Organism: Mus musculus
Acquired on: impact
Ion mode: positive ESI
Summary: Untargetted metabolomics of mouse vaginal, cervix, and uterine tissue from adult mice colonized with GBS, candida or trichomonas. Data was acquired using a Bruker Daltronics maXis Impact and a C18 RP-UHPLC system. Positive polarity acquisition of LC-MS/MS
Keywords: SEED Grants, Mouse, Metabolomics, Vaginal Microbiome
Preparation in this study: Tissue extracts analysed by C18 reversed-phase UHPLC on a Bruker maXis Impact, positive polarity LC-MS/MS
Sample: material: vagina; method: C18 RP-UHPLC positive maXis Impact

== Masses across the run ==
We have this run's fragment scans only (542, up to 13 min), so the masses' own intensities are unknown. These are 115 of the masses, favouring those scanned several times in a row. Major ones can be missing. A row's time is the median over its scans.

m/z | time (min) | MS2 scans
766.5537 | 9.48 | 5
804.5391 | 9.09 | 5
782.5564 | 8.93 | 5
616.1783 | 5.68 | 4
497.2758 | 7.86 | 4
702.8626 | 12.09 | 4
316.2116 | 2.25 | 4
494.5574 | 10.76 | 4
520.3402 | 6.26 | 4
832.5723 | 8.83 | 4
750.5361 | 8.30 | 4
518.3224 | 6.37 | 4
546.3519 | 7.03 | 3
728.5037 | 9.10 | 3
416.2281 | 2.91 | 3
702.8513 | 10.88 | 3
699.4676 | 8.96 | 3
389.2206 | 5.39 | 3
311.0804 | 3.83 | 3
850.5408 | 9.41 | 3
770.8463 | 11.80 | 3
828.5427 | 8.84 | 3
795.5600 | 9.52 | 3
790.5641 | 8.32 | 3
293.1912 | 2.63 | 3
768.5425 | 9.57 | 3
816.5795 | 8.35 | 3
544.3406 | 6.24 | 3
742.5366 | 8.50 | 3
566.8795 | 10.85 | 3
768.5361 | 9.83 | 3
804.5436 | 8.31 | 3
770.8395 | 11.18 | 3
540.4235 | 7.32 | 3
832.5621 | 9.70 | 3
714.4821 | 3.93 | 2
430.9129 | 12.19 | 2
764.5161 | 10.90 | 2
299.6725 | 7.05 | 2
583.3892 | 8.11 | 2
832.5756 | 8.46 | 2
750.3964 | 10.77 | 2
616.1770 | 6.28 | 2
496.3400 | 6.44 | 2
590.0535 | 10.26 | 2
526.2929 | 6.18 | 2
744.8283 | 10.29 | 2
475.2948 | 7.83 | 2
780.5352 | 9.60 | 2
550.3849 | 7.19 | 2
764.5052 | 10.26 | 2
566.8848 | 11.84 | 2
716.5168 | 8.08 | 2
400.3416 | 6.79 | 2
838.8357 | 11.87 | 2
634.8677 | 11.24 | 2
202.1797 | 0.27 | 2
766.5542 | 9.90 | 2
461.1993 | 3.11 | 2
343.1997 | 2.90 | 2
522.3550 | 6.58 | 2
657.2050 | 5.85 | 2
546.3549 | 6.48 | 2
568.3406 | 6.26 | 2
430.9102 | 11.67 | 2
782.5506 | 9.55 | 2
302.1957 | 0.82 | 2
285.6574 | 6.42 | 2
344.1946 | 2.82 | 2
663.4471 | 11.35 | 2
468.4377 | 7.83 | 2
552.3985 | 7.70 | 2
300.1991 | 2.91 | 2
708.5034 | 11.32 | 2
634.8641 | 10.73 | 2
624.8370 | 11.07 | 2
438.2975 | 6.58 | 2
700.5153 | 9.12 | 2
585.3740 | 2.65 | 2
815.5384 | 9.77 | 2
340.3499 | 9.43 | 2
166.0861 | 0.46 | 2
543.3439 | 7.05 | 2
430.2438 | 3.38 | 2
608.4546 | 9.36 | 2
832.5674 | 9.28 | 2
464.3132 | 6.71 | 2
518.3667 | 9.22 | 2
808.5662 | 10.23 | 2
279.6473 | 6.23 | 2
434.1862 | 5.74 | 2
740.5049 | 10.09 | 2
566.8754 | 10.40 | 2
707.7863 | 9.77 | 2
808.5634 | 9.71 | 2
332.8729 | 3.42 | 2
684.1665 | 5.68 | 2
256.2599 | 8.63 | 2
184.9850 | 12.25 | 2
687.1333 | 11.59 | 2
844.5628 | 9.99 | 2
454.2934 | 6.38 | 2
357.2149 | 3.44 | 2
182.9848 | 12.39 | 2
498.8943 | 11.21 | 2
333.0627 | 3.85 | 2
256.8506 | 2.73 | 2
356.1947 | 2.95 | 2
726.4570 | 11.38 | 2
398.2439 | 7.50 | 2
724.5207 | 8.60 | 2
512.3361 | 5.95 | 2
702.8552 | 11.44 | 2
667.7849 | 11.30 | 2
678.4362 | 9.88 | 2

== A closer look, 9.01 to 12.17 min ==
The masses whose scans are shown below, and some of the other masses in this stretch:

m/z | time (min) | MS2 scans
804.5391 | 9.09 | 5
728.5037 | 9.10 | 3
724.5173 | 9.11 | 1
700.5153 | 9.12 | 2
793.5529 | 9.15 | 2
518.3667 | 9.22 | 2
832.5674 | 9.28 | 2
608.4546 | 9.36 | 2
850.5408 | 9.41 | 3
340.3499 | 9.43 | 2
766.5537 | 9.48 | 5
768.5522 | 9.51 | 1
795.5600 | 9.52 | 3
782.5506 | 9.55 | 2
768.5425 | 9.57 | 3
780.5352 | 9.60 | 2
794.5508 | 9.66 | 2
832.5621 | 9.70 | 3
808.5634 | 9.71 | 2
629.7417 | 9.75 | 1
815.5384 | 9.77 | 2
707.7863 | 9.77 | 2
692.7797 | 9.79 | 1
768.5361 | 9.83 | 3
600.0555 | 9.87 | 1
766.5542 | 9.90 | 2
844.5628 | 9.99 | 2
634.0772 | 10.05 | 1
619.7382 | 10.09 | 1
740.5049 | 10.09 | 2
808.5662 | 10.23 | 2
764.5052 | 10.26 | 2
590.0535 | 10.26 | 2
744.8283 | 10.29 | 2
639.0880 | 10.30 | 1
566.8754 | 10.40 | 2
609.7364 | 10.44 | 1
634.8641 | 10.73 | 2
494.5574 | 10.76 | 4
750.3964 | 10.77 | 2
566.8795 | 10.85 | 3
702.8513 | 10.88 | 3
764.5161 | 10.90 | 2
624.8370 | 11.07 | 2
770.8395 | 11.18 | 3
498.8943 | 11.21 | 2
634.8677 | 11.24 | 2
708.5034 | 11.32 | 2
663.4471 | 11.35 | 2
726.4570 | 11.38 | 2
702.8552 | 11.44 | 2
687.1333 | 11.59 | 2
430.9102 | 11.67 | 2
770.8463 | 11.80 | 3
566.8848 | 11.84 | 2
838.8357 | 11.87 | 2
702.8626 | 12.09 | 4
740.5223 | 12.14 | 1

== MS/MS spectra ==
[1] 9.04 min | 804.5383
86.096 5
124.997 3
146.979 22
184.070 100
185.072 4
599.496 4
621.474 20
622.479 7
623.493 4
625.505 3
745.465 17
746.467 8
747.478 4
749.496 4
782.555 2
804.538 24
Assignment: Neutral losses: C3H9N to 745.465. Low-mass fragments fit 86.096 C5H12N+.

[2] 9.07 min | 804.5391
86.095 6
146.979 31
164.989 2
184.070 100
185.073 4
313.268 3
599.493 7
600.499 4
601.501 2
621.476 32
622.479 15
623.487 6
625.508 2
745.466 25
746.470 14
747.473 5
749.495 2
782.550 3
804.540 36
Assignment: Neutral losses: C3H9N to 745.466. Low-mass fragments fit 86.095 C5H12N+.

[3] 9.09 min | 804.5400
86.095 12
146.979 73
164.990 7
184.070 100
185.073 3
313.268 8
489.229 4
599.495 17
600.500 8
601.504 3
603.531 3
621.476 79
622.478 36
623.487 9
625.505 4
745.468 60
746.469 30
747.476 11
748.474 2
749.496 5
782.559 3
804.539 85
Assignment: Neutral losses: C3H9N to 745.468. Low-mass fragments fit 86.095 C5H12N+.

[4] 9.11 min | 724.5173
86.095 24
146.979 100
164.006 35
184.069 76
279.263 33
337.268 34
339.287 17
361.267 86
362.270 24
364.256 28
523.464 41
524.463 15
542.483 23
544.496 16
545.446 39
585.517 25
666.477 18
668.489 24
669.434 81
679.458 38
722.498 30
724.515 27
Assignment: Best ion formula, uncertain: C39H76NNaO7P+. This ion alone may not settle the call.
Peak assignments:
666.477 = C36H70NNaO6P+ (loss of C3H6O)
279.263 = C17H36NaO+
86.095 = C5H12N+

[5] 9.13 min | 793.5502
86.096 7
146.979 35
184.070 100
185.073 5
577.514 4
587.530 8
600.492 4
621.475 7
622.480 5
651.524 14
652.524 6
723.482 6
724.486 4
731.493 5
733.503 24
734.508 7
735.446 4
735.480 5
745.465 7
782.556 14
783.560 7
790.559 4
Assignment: Best ion formula, uncertain: C45H79NO8P+. What was isolated is the M+1 isotope of that ion.

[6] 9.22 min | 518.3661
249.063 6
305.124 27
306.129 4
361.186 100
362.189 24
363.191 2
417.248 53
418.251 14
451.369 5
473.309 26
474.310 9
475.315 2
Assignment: Neutral losses: C2H7N to 473.309. Tentative formulas, best first: C27H52NO8+ 0.10.

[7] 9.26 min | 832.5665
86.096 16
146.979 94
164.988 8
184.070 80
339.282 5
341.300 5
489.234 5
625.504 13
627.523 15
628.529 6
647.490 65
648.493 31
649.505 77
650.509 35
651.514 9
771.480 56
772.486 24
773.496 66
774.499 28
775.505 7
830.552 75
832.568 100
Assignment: Neutral losses: C3H9N to 773.496. Low-mass fragments fit 86.096 C5H12N+. Possible markers: 86.096 (leucine or isoleucine immonium).

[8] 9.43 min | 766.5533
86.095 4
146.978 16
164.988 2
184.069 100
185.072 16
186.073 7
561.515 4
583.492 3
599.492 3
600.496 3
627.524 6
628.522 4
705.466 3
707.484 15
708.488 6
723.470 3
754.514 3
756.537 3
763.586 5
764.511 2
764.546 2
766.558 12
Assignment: Best ion formula, uncertain: C40H81NO10P+.

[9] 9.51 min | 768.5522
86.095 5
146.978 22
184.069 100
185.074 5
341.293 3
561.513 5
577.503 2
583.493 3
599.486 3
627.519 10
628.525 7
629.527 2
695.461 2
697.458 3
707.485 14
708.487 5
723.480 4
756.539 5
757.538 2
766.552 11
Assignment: Best ion formula, uncertain: C43H79NO8P+. This scan alone may not settle the call. Much of the strong signal is not assigned to this ion.

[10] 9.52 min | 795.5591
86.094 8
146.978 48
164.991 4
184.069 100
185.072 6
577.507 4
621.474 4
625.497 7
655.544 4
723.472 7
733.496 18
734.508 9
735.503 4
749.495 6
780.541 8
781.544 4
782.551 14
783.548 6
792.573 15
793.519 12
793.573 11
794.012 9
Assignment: Best ion formula, uncertain: C44H80N2O8P+. This scan alone may not settle the call.

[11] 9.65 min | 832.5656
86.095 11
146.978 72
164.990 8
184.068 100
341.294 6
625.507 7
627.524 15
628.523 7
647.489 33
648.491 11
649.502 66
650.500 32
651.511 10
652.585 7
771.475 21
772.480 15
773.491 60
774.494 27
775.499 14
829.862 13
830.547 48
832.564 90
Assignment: Neutral losses: C3H9N to 773.491. Low-mass fragments fit 86.095 C5H12N+.

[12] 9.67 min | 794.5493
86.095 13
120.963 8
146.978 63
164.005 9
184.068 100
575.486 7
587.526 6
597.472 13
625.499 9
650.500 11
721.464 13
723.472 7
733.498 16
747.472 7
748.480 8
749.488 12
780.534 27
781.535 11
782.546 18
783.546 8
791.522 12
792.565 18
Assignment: Neutral losses: C2H7N to 749.488. Low-mass fragments fit 86.095 C5H12N+.

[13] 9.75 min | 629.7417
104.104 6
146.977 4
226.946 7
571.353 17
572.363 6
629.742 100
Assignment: Reads as inorganic or metal-containing ion. This scan alone may not settle the call.

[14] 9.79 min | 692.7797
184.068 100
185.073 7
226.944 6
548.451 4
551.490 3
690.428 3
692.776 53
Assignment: Reads as inorganic or metal-containing ion. This scan alone may not settle the call.

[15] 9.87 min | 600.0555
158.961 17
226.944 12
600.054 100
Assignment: Reads as inorganic or metal-containing ion. This scan alone may not settle the call.

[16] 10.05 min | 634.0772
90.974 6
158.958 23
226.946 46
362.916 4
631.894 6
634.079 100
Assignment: Reads as inorganic or metal-containing ion.

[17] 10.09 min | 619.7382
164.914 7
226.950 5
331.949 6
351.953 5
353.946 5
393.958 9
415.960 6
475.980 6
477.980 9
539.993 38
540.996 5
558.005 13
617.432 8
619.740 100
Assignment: Reads as inorganic or metal-containing ion. This scan alone may not settle the call.

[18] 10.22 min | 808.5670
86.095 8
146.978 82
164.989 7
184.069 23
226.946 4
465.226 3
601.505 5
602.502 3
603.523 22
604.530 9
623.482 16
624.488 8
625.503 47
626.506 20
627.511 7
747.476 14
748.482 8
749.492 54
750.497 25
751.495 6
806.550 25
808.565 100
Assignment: Neutral losses: C3H9N to 749.492. Low-mass fragments fit 86.095 C5H12N+.

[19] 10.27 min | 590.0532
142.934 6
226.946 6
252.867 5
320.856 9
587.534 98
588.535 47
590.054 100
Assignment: Reads as inorganic or metal-containing ion.

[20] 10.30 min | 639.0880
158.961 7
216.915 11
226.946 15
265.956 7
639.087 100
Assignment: Reads as inorganic or metal-containing ion. This scan alone may not settle the call.

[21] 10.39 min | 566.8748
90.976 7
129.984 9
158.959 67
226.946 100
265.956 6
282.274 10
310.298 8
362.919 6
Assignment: Reads as inorganic or metal-containing ion.

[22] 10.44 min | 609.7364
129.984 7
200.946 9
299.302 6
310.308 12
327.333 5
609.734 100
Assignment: Reads as inorganic or metal-containing ion. This scan alone may not settle the call.

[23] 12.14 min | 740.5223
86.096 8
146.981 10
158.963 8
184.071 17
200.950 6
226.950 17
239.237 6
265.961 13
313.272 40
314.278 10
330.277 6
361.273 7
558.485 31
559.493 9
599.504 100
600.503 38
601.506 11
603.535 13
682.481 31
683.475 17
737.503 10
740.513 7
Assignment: Composition C41H75NO8P+; not identified further. Likely class: Glycerophospholipids.
Peak assignments:
740.513 = precursor
682.481 = C38H69NO7P+ (loss of C3H6O)
603.535 = C39H71O4+
599.504 = C39H67O4+
558.485 = C36H64NO3+
361.273 = C23H37O3+
330.277 = C22H36NO+
313.272 = C19H37O3+
239.237 = C16H31O+
86.096 = C5H12N+

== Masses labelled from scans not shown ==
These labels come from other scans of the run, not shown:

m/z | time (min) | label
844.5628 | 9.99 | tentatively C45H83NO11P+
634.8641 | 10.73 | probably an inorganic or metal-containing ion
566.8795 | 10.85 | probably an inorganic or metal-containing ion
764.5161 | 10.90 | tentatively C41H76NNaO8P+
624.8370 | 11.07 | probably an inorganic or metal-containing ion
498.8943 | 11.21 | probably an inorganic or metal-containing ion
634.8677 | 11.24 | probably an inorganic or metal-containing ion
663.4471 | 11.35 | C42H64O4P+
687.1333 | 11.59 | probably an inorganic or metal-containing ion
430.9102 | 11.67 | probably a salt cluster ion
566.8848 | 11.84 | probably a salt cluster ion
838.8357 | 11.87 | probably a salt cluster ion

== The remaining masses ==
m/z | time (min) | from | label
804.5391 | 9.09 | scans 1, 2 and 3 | unassigned
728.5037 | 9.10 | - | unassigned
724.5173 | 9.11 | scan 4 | tentatively C39H76NNaO7P+
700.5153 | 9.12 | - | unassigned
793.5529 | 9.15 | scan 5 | perhaps an isotope peak of C45H79NO8P+
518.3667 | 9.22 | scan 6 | unassigned
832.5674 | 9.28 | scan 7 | unassigned
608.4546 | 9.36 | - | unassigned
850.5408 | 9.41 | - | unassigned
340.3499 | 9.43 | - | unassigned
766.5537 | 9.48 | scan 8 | tentatively C40H81NO10P+
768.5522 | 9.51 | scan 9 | tentatively C43H79NO8P+ (the spectrum may be mixed)
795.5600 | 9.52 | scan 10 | tentatively C44H80N2O8P+
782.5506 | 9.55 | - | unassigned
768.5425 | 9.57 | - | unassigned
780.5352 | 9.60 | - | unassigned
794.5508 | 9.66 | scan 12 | unassigned
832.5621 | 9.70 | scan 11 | unassigned
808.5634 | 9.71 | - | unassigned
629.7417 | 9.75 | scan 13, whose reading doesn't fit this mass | unassigned
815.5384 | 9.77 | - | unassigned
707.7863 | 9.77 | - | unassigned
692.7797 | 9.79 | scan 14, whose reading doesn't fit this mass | unassigned
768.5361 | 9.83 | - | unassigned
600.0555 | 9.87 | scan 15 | probably an inorganic or metal-containing ion
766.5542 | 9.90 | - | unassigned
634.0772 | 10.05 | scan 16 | probably an inorganic or metal-containing ion
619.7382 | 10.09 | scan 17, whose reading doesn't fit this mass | unassigned
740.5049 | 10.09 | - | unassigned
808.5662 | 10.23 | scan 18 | unassigned
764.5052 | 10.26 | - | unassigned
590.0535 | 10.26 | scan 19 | probably an inorganic or metal-containing ion
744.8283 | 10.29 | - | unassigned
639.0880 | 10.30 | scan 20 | probably an inorganic or metal-containing ion
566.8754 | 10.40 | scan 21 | probably an inorganic or metal-containing ion
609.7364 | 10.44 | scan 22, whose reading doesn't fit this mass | unassigned
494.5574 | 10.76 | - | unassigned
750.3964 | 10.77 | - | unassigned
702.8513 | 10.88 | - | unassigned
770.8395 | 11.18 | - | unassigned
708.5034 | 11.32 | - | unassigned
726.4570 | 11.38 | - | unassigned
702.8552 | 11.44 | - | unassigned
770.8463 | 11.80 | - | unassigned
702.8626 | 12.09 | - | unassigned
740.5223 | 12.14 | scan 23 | C41H75NO8P+